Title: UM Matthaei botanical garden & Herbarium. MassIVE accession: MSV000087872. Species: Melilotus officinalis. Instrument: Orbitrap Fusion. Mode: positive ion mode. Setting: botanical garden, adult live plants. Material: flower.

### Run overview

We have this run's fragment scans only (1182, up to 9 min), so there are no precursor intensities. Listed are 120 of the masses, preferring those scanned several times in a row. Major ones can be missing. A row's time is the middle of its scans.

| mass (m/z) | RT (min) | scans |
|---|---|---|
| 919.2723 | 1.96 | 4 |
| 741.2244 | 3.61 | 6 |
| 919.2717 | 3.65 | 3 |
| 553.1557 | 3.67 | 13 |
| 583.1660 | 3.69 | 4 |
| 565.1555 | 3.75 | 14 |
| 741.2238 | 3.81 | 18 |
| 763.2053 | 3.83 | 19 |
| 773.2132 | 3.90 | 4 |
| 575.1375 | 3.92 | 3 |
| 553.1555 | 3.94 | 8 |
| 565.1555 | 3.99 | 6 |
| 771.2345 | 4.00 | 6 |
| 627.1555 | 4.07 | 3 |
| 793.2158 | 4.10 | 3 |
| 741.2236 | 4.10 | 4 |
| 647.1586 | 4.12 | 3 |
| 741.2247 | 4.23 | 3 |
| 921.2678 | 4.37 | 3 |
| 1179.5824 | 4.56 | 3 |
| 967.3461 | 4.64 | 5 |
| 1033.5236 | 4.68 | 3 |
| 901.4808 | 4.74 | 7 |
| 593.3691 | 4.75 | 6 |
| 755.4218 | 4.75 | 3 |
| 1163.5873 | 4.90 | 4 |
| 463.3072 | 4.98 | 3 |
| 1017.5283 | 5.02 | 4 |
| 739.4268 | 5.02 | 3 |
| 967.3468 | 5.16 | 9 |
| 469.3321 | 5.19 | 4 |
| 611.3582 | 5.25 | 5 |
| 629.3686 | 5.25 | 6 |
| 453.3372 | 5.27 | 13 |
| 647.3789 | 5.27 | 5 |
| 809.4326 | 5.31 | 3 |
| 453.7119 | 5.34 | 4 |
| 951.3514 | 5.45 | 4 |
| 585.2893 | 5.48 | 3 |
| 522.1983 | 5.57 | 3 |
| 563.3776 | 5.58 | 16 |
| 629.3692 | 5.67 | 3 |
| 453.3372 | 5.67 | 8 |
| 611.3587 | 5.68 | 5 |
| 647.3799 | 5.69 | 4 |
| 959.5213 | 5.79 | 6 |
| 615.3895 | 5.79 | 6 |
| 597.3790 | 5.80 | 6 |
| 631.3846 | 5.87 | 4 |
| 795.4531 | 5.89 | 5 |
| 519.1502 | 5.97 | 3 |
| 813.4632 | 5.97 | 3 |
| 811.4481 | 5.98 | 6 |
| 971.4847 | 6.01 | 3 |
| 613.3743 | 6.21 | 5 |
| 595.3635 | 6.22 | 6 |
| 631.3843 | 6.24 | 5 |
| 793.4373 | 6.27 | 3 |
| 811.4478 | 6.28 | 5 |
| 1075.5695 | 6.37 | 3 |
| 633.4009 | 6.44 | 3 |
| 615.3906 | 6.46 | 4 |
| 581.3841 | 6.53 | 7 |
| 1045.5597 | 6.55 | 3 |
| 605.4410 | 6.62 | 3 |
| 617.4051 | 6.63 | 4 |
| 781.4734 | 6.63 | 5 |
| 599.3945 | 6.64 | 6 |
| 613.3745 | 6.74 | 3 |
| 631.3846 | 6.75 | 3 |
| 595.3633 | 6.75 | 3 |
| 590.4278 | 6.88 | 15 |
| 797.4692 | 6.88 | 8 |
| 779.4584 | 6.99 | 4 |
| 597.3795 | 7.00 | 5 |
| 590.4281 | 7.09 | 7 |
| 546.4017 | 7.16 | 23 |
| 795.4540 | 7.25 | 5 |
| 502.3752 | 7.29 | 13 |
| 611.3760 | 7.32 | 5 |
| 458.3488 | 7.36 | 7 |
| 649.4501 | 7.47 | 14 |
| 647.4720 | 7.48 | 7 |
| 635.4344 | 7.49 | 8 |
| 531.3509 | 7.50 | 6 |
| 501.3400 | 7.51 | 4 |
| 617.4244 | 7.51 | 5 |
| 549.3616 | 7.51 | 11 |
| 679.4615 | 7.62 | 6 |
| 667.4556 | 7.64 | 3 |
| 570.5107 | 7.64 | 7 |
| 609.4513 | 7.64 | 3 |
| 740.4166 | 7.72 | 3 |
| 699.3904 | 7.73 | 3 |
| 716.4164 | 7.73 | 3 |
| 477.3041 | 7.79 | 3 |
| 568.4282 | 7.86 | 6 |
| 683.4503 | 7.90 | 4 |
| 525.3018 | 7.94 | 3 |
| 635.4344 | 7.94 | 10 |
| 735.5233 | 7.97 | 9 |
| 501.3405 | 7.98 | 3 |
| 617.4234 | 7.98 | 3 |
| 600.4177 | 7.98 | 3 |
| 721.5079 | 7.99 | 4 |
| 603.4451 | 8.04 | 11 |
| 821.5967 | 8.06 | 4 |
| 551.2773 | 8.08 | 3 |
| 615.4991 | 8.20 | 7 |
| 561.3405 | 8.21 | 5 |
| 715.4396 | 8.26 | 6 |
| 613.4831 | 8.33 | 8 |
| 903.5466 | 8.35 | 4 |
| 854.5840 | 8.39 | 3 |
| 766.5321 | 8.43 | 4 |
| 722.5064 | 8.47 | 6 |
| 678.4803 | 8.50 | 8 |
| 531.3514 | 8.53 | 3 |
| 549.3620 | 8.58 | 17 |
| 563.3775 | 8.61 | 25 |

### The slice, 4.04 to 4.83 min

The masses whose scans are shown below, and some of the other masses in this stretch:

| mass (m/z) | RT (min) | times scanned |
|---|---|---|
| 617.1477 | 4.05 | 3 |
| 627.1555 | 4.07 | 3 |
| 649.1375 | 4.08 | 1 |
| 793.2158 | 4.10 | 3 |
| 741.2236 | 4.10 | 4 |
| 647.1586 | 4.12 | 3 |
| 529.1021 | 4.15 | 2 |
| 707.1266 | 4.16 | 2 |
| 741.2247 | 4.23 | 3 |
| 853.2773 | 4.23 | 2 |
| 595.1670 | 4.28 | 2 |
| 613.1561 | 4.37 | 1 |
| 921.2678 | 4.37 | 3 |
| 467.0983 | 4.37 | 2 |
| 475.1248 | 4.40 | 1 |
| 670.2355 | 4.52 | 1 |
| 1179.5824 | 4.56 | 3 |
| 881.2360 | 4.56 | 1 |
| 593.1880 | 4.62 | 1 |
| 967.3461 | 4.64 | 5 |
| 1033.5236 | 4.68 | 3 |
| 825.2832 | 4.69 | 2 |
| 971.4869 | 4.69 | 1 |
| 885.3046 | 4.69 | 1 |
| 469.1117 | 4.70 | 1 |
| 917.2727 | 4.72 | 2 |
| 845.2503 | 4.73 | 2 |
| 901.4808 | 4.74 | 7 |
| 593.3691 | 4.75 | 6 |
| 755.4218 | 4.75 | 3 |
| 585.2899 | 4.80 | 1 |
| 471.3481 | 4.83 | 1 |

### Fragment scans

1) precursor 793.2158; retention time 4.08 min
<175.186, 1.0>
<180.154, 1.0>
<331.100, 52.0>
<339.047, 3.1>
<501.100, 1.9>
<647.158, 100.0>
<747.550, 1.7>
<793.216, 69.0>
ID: C34H42NaO20+; most likely C34H42O20 as [M+Na]+. No structure assigned. (p = 0.72). Class: Flavonoids.
Possible structures for C34H42O20 [M+Na]+ (probability):
COc1cc(-c2oc3cc(OC4OC(C)C(O)C(O)C4O)cc(O)c3c(=O)c2OC2OC(COC3OC(C)C(O)C(O)C3O)C(O)C(O)C2O)ccc1O, p=13%
COc1cc(-c2oc3cc(OC4OC(COC5OC(C)C(O)C(O)C5O)C(O)C(O)C4O)cc(O)c3c(=O)c2OC2OC(C)C(O)C(O)C2O)ccc1O, p=5%
COc1c(OC2OC(C)C(O)C(O)C2O)cc2oc(-c3ccc(O)cc3)c(OC3OC(COC4OC(C)C(O)C(O)C4O)C(O)C(O)C3O)c(=O)c2c1O, p=4%
other, p=78%
Assigned peaks:
793.216 = C34H42NaO20+ (precursor)
647.158 = C28H32NaO16+ (loss of C6H10O4)
331.100 = C12H20NaO9+

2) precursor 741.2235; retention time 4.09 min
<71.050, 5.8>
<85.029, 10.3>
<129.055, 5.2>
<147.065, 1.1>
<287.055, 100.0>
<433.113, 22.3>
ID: C33H41O19+; most likely C33H40O19 as [M+H]+. No structure assigned. (p = 1.00). Class: Flavonoids.
Possible structures for C33H40O19 [M+H]+ (probability):
Kaempferol-3-Glucoside-2''-Rhamnoside-7-Rhamnoside, CC1OC(Oc2cc(O)c3c(=O)c(OC4OC(CO)C(O)C(O)C4OC4OC(C)C(O)C(O)C4O)c(-c4ccc(O)cc4)oc3c2)C(O)C(O)C1O, p=16%
CC1OC(Oc2cc(O)c3c(=O)c(OC4OC(C)C(O)C(O)C4OC4OC(CO)C(O)C(O)C4O)c(-c4ccc(O)cc4)oc3c2)C(O)C(O)C1O, p=10%
CC1OC(Oc2c(-c3ccc(O)cc3)oc3cc(OC4OC(CO)C(O)C(O)C4OC4OC(C)C(O)C(O)C4O)cc(O)c3c2=O)C(O)C(O)C1O, p=9%
CC1OC(Oc2cc(O)c3c(=O)c(OC4OC(C)C(OC5OC(CO)C(O)C(O)C5O)C(O)C4O)c(-c4ccc(O)cc4)oc3c2)C(O)C(O)C1O, p=8%
other, p=57%
Assigned peaks:
433.113 = C21H21O10+
287.055 = C15H11O6+
129.055 = C6H9O3+
85.029 = C4H5O2+
71.050 = C4H7O+

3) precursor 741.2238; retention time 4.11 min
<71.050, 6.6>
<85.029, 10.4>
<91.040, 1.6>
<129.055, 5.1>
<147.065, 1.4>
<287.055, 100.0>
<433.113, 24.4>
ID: C33H41O19+; most likely C33H40O19 as [M+H]+. No structure assigned. (p = 1.00). Class: Flavonoids.
Possible structures for C33H40O19 [M+H]+ (probability):
Kaempferol-3-Glucoside-2''-Rhamnoside-7-Rhamnoside, CC1OC(Oc2cc(O)c3c(=O)c(OC4OC(CO)C(O)C(O)C4OC4OC(C)C(O)C(O)C4O)c(-c4ccc(O)cc4)oc3c2)C(O)C(O)C1O, p=16%
CC1OC(Oc2cc(O)c3c(=O)c(OC4OC(C)C(O)C(O)C4OC4OC(CO)C(O)C(O)C4O)c(-c4ccc(O)cc4)oc3c2)C(O)C(O)C1O, p=10%
CC1OC(Oc2c(-c3ccc(O)cc3)oc3cc(OC4OC(CO)C(O)C(O)C4OC4OC(C)C(O)C(O)C4O)cc(O)c3c2=O)C(O)C(O)C1O, p=9%
CC1OC(Oc2cc(O)c3c(=O)c(OC4OC(C)C(OC5OC(CO)C(O)C(O)C5O)C(O)C4O)c(-c4ccc(O)cc4)oc3c2)C(O)C(O)C1O, p=8%
other, p=57%
Assigned peaks:
433.113 = C21H21O10+
287.055 = C15H11O6+
129.055 = C6H9O3+
85.029 = C4H5O2+
71.050 = C4H7O+

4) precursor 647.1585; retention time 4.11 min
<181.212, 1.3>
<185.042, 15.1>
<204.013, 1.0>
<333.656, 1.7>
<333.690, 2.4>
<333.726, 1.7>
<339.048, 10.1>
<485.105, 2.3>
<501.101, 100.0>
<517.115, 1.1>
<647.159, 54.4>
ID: Composition C28H32NaO16+; not identified further. (p = 1.00).
Assigned peaks:
647.159 = C28H32NaO16+ (precursor)
501.101 = C22H22NaO12+ (loss of C6H10O4)
339.048 = C16H12NaO7+
185.042 = C6H10NaO5+

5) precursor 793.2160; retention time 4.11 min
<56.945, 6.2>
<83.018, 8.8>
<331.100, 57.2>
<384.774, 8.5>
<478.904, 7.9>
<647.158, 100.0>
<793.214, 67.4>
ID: C34H42NaO20+; most likely C34H42O20 as [M+Na]+. No structure assigned. (p = 0.82). Class: Flavonoids.
Possible structures for C34H42O20 [M+Na]+ (probability):
COc1c(OC2OC(C)C(O)C(O)C2O)cc2oc(-c3ccc(O)cc3)c(OC3OC(COC4OC(C)C(O)C(O)C4O)C(O)C(O)C3O)c(=O)c2c1O, p=20%
COc1cc(-c2oc3cc(OC4OC(C)C(O)C(O)C4O)cc(O)c3c(=O)c2OC2OC(COC3OC(C)C(O)C(O)C3O)C(O)C(O)C2O)ccc1O, p=13%
COc1cc(-c2oc3cc(OC4OC(C)C(O)C(O)C4OC4OC(CO)C(O)C(O)C4O)cc(O)c3c(=O)c2OC2OC(C)C(O)C(O)C2O)ccc1O, p=6%
COc1ccc(-c2oc3cc(OC4OC(C)C(O)C(O)C4O)cc(O)c3c(=O)c2OC2OC(COC3OC(C)C(O)C(O)C3O)C(O)C(O)C2O)cc1O, p=3%
other, p=58%
Assigned peaks:
793.214 = C34H42NaO20+ (precursor)
647.158 = C28H32NaO16+ (loss of C6H10O4)
331.100 = C12H20NaO9+

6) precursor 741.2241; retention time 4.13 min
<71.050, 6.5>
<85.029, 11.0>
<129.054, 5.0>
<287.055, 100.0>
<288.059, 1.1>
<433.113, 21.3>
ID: C33H41O19+; most likely C33H40O19 as [M+H]+. No structure assigned. (p = 1.00). Class: Flavonoids.
Possible structures for C33H40O19 [M+H]+ (probability):
Kaempferol-3-Glucoside-2''-Rhamnoside-7-Rhamnoside, CC1OC(Oc2cc(O)c3c(=O)c(OC4OC(CO)C(O)C(O)C4OC4OC(C)C(O)C(O)C4O)c(-c4ccc(O)cc4)oc3c2)C(O)C(O)C1O, p=16%
CC1OC(Oc2cc(O)c3c(=O)c(OC4OC(C)C(O)C(O)C4OC4OC(CO)C(O)C(O)C4O)c(-c4ccc(O)cc4)oc3c2)C(O)C(O)C1O, p=10%
CC1OC(Oc2c(-c3ccc(O)cc3)oc3cc(OC4OC(CO)C(O)C(O)C4OC4OC(C)C(O)C(O)C4O)cc(O)c3c2=O)C(O)C(O)C1O, p=9%
CC1OC(Oc2cc(O)c3c(=O)c(OC4OC(C)C(OC5OC(CO)C(O)C(O)C5O)C(O)C4O)c(-c4ccc(O)cc4)oc3c2)C(O)C(O)C1O, p=8%
other, p=57%
Assigned peaks:
433.113 = C21H21O10+
287.055 = C15H11O6+
129.054 = C6H9O3+
85.029 = C4H5O2+
71.050 = C4H7O+

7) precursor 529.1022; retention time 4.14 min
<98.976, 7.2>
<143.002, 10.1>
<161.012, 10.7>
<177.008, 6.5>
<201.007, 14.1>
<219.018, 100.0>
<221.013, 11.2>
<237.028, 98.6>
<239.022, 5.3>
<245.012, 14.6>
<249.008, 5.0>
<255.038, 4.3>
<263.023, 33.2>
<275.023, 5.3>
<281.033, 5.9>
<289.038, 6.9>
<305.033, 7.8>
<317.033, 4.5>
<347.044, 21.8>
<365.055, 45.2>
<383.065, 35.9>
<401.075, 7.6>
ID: Ranked ion formulas (unconfirmed): C22H27O11P2+, score 0.11.

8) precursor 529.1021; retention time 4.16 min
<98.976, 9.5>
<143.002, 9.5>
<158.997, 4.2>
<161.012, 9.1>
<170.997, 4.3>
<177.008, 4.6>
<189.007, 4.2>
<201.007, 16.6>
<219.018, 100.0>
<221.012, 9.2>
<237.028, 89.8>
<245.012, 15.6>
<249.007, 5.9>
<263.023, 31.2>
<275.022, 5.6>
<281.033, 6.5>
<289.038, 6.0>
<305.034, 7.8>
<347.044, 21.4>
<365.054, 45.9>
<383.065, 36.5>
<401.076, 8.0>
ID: Ranked ion formulas (unconfirmed): C22H27O11P2+, score 0.11.

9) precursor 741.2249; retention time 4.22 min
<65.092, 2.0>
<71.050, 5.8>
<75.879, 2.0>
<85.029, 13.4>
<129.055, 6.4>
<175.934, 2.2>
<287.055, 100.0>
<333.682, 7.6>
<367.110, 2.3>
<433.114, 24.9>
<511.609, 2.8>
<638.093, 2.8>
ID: C33H41O19+; most likely C33H40O19 as [M+H]+. No structure assigned. (p = 0.99). Class: Flavonoids.
Possible structures for C33H40O19 [M+H]+ (probability):
Kaempferol-3-Glucoside-2''-Rhamnoside-7-Rhamnoside, CC1OC(Oc2cc(O)c3c(=O)c(OC4OC(CO)C(O)C(O)C4OC4OC(C)C(O)C(O)C4O)c(-c4ccc(O)cc4)oc3c2)C(O)C(O)C1O, p=16%
CC1OC(Oc2cc(O)c3c(=O)c(OC4OC(C)C(O)C(O)C4OC4OC(CO)C(O)C(O)C4O)c(-c4ccc(O)cc4)oc3c2)C(O)C(O)C1O, p=10%
CC1OC(Oc2c(-c3ccc(O)cc3)oc3cc(OC4OC(CO)C(O)C(O)C4OC4OC(C)C(O)C(O)C4O)cc(O)c3c2=O)C(O)C(O)C1O, p=9%
CC1OC(Oc2cc(O)c3c(=O)c(OC4OC(C)C(OC5OC(CO)C(O)C(O)C5O)C(O)C4O)c(-c4ccc(O)cc4)oc3c2)C(O)C(O)C1O, p=8%
other, p=57%
Assigned peaks:
433.114 = C21H21O10+
287.055 = C15H11O6+
129.055 = C6H9O3+
85.029 = C4H5O2+
71.050 = C4H7O+

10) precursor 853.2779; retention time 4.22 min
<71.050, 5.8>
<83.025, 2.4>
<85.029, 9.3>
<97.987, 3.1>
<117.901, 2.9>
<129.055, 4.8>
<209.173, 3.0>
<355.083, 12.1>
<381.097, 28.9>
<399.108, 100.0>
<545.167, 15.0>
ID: Small ions: 85.029 C4H5O2+, 71.050 C4H7O+.

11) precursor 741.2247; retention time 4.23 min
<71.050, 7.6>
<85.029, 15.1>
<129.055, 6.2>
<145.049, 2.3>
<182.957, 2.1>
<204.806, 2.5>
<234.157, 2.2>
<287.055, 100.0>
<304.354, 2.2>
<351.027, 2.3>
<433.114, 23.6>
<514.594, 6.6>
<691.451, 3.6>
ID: C33H41O19+; most likely C33H40O19 as [M+H]+. No structure assigned. (p = 0.99). Class: Flavonoids.
Possible structures for C33H40O19 [M+H]+ (probability):
Kaempferol-3-Glucoside-2''-Rhamnoside-7-Rhamnoside, CC1OC(Oc2cc(O)c3c(=O)c(OC4OC(CO)C(O)C(O)C4OC4OC(C)C(O)C(O)C4O)c(-c4ccc(O)cc4)oc3c2)C(O)C(O)C1O, p=16%
CC1OC(Oc2cc(O)c3c(=O)c(OC4OC(C)C(O)C(O)C4OC4OC(CO)C(O)C(O)C4O)c(-c4ccc(O)cc4)oc3c2)C(O)C(O)C1O, p=10%
CC1OC(Oc2c(-c3ccc(O)cc3)oc3cc(OC4OC(CO)C(O)C(O)C4OC4OC(C)C(O)C(O)C4O)cc(O)c3c2=O)C(O)C(O)C1O, p=9%
CC1OC(Oc2cc(O)c3c(=O)c(OC4OC(C)C(OC5OC(CO)C(O)C(O)C5O)C(O)C4O)c(-c4ccc(O)cc4)oc3c2)C(O)C(O)C1O, p=8%
other, p=57%
Assigned peaks:
433.114 = C21H21O10+
287.055 = C15H11O6+
129.055 = C6H9O3+
85.029 = C4H5O2+
71.050 = C4H7O+

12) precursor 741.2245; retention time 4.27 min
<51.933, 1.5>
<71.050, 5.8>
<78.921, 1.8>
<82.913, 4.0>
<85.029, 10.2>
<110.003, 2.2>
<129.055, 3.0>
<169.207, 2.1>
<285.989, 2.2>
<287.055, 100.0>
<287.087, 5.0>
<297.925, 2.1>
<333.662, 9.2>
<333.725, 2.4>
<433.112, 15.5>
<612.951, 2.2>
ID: C33H41O19+; most likely C33H40O19 as [M+H]+. No structure assigned. (p = 0.98). Class: Flavonoids.
Possible structures for C33H40O19 [M+H]+ (probability):
Kaempferol-3-Glucoside-2''-Rhamnoside-7-Rhamnoside, CC1OC(Oc2cc(O)c3c(=O)c(OC4OC(CO)C(O)C(O)C4OC4OC(C)C(O)C(O)C4O)c(-c4ccc(O)cc4)oc3c2)C(O)C(O)C1O, p=16%
CC1OC(Oc2cc(O)c3c(=O)c(OC4OC(C)C(O)C(O)C4OC4OC(CO)C(O)C(O)C4O)c(-c4ccc(O)cc4)oc3c2)C(O)C(O)C1O, p=10%
CC1OC(Oc2c(-c3ccc(O)cc3)oc3cc(OC4OC(CO)C(O)C(O)C4OC4OC(C)C(O)C(O)C4O)cc(O)c3c2=O)C(O)C(O)C1O, p=9%
CC1OC(Oc2cc(O)c3c(=O)c(OC4OC(C)C(OC5OC(CO)C(O)C(O)C5O)C(O)C4O)c(-c4ccc(O)cc4)oc3c2)C(O)C(O)C1O, p=8%
other, p=57%
Assigned peaks:
433.112 = C21H21O10+
287.055 = C15H11O6+
85.029 = C4H5O2+
71.050 = C4H7O+

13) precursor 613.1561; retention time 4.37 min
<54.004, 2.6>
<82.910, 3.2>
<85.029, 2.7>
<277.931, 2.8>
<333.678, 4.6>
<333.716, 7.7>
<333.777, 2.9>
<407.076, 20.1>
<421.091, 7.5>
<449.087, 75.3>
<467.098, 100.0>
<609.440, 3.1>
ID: Ion formula probably C30H29O14+. (p = 0.67).
Assigned peaks:
467.098 = C24H19O10+ (loss of C6H10O4)
449.087 = C24H17O9+ (loss of C6H12O5)
421.091 = C23H17O8+ (loss of C7H12O6)
407.076 = C22H15O8+

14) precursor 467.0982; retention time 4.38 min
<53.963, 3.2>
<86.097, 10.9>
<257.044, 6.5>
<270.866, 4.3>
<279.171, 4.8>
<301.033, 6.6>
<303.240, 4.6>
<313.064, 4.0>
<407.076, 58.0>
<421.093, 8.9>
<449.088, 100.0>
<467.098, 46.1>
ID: Ranked ion formulas (unconfirmed): C25H15N4O6+, score 0.59. The first would be C25H14N4O6 as [M+H]+. Under C25H15N4O6+: peaks explained: 449.088 C25H13N4O5+, 421.093 C24H13N4O4+. Mass differences fit H2O to 449.088, C2H4O2 to 407.076.

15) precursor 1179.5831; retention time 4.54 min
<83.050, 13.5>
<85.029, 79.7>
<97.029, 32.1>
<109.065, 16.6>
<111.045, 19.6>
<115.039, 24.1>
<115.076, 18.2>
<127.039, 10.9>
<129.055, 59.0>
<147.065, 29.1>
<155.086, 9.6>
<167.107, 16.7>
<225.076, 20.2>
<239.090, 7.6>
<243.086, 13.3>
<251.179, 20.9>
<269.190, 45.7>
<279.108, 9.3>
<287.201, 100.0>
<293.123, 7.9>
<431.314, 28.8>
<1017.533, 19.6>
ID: Ion formula probably C56H91O26+. (p = 0.84).
Assigned peaks:
431.314 = C27H43O4+
293.123 = C12H21O8+
287.201 = C19H27O2+
279.108 = C11H19O8+
269.190 = C19H25O+
251.179 = C19H23+
243.086 = C11H15O6+
239.090 = C12H15O5+
225.076 = C11H13O5+
167.107 = C10H15O2+
155.086 = C12H11+
147.065 = C6H11O4+
129.055 = C6H9O3+
127.039 = C6H7O3+
115.076 = C6H11O2+
115.039 = C5H7O3+
111.045 = C6H7O2+
109.065 = C7H9O+
97.029 = C5H5O2+
85.029 = C4H5O2+
83.050 = C5H7O+

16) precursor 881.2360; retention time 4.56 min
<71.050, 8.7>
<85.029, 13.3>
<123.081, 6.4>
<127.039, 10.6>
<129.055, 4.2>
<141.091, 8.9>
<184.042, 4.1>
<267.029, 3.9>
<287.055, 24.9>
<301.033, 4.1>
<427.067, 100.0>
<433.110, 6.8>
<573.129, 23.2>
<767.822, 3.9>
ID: Small ions: 127.039 C6H7O3+, 123.081 C8H11O+, 85.029 C4H5O2+, 71.050 C4H7O+.

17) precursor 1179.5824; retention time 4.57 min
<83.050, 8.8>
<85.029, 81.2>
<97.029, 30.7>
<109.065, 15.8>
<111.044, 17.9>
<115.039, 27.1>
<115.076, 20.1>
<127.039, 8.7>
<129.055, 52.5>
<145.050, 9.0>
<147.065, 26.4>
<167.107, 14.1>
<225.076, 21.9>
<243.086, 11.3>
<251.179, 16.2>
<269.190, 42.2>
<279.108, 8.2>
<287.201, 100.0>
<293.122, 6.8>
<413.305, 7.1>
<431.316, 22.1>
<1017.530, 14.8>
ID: Ion formula probably C56H91O26+. (p = 0.84).
Assigned peaks:
1017.530 = C50H81O21+ (loss of C6H10O5)
431.316 = C27H43O4+
413.305 = C27H41O3+
293.122 = C12H21O8+
287.201 = C19H27O2+
279.108 = C11H19O8+
269.190 = C19H25O+
251.179 = C19H23+
243.086 = C11H15O6+
225.076 = C11H13O5+
167.107 = C10H15O2+
147.065 = C6H11O4+
145.050 = C6H9O4+
129.055 = C6H9O3+
127.039 = C6H7O3+
115.076 = C6H11O2+
115.039 = C5H7O3+
111.044 = C6H7O2+
109.065 = C7H9O+
97.029 = C5H5O2+
85.029 = C4H5O2+
83.050 = C5H7O+

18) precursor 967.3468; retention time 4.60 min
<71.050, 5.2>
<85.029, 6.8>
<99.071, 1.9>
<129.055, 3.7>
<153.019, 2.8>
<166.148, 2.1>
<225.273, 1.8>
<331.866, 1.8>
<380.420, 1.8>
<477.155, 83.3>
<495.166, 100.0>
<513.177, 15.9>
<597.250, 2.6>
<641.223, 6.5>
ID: Small ions: 85.029 C4H5O2+, 71.050 C4H7O+.

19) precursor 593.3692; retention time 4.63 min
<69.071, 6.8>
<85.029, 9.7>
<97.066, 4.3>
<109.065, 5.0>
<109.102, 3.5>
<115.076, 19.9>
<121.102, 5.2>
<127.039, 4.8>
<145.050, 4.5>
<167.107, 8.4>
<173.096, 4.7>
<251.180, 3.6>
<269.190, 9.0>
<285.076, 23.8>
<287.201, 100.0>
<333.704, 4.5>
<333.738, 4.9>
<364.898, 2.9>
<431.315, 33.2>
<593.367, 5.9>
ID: C33H53O9+; most likely C33H52O9 as [M+H]+. No structure assigned. (p = 0.72). Class: Steroids and steroid derivatives.
Assigned peaks:
593.367 = C33H53O9+ (precursor)
431.315 = C27H43O4+ (loss of C6H10O5)
287.201 = C19H27O2+
285.076 = C16H13O5+
269.190 = C19H25O+
173.096 = C12H13O+
167.107 = C10H15O2+
145.050 = C6H9O4+
127.039 = C6H7O3+
121.102 = C9H13+
115.076 = C6H11O2+
109.065 = C7H9O+
97.066 = C6H9O+
85.029 = C4H5O2+
69.071 = C5H9+

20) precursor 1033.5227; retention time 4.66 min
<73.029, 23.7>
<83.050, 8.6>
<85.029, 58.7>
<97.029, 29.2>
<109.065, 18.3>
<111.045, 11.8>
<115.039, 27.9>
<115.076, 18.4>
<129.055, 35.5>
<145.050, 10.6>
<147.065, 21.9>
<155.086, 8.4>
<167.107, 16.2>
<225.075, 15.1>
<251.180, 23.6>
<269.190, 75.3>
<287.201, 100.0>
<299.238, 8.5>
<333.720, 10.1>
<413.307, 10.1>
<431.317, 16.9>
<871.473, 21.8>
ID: Composition C50H81O22+; not identified further. (p = 1.00). Class: Steroids and steroid derivatives.
Assigned peaks:
431.317 = C27H43O4+
413.307 = C27H41O3+
299.238 = C21H31O+
287.201 = C19H27O2+
269.190 = C19H25O+
251.180 = C19H23+
225.075 = C11H13O5+
167.107 = C10H15O2+
155.086 = C12H11+
147.065 = C6H11O4+
145.050 = C6H9O4+
129.055 = C6H9O3+
115.076 = C6H11O2+
115.039 = C5H7O3+
111.045 = C6H7O2+
109.065 = C7H9O+
97.029 = C5H5O2+
85.029 = C4H5O2+
83.050 = C5H7O+
73.029 = C3H5O2+

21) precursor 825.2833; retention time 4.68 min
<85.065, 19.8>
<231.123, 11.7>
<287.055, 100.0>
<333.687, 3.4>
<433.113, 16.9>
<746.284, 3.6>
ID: C38H49O20+; most likely C38H48O20 as [M+H]+. No structure assigned. (p = 0.97). Class: Flavonoids.
Assigned peaks:
433.113 = C21H21O10+
287.055 = C15H11O6+
231.123 = C11H19O5+
85.065 = C5H9O+

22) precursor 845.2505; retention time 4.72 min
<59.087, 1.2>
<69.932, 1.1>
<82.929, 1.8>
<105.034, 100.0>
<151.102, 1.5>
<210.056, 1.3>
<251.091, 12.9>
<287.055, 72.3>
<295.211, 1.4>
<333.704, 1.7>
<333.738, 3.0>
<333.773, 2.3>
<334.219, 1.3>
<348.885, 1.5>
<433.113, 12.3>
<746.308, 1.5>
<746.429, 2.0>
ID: Composition C40H45O20+; not identified further. (p = 0.99). Class: Flavonoids.
Assigned peaks:
433.113 = C21H21O10+
287.055 = C15H11O6+
251.091 = C13H15O5+
105.034 = C7H5O+

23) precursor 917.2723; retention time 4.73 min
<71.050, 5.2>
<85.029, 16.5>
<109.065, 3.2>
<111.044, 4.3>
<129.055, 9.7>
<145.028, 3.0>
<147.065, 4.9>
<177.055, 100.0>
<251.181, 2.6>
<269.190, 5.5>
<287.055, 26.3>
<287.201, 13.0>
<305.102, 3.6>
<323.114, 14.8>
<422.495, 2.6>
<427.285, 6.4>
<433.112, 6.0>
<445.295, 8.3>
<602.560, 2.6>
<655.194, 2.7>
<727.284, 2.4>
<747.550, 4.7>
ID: Composition C43H49O22+; not identified further. (p = 1.00). Class: Flavonoids.
Assigned peaks:
445.295 = C27H41O5+
433.112 = C21H21O10+
427.285 = C27H39O4+
323.114 = C16H19O7+
287.201 = C19H27O2+
287.055 = C15H11O6+
269.190 = C19H25O+
177.055 = C10H9O3+
147.065 = C6H11O4+
129.055 = C6H9O3+
111.044 = C6H7O2+
85.029 = C4H5O2+
71.050 = C4H7O+

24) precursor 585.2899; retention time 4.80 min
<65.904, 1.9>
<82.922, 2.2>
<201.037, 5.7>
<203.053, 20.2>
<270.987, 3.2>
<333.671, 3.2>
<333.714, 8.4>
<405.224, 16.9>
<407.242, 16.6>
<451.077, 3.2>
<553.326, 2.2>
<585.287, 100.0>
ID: C27H46NaO12+; most likely C27H46O12 as [M+Na]+. No structure assigned. (p = 0.96). Class: Prenol lipids.
Assigned peaks:
585.287 = C27H46NaO12+ (precursor)
405.224 = C21H34NaO6+ (loss of C6H12O6)
203.053 = C6H12NaO6+
201.037 = C6H10NaO6+

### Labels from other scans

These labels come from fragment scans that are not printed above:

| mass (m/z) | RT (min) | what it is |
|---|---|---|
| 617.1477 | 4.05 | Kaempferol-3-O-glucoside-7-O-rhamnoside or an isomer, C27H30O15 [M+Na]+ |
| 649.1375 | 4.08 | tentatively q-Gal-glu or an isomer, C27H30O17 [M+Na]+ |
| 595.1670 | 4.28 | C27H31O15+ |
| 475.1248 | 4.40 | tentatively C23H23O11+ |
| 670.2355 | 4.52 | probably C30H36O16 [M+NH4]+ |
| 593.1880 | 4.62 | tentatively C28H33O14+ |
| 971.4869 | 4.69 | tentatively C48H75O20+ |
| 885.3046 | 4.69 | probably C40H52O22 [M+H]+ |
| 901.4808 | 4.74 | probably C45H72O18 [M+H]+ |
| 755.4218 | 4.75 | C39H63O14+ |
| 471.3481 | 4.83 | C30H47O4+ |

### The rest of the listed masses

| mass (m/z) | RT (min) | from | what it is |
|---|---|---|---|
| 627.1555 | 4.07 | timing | probably [M+H]+ of the molecule that gives 649.1375 (tentatively q-Gal-glu or an isomer) |
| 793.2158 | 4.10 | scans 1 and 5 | probably C34H42O20 [M+Na]+ |
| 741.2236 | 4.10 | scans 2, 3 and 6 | probably C33H40O19 [M+H]+ |
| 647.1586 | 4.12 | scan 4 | C28H32NaO16+ |
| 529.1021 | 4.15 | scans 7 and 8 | no label |
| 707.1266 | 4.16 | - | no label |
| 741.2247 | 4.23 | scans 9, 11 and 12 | probably C33H40O19 [M+H]+ |
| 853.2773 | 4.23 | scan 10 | no label |
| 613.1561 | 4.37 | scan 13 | tentatively C30H29O14+ |
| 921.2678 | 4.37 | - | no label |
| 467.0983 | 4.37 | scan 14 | no label |
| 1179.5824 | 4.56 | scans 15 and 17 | tentatively C56H91O26+ |
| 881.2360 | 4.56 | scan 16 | no label |
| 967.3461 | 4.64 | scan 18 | no label |
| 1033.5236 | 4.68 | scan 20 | C50H81O22+ |
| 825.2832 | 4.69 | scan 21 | probably C38H48O20 [M+H]+ |
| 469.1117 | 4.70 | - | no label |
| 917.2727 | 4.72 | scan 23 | C43H49O22+ |
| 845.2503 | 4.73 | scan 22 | C40H45O20+ |
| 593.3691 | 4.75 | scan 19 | probably C33H52O9 [M+H]+ |
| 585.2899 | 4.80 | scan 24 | probably C27H46O12 [M+Na]+ |

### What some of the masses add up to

- At 4.08 min, 2 masses probably come from one molecule, tentatively q-Gal-glu or an isomer (C27H30O17): 649.1375 [M+Na]+ and 627.1555 [M+H]+.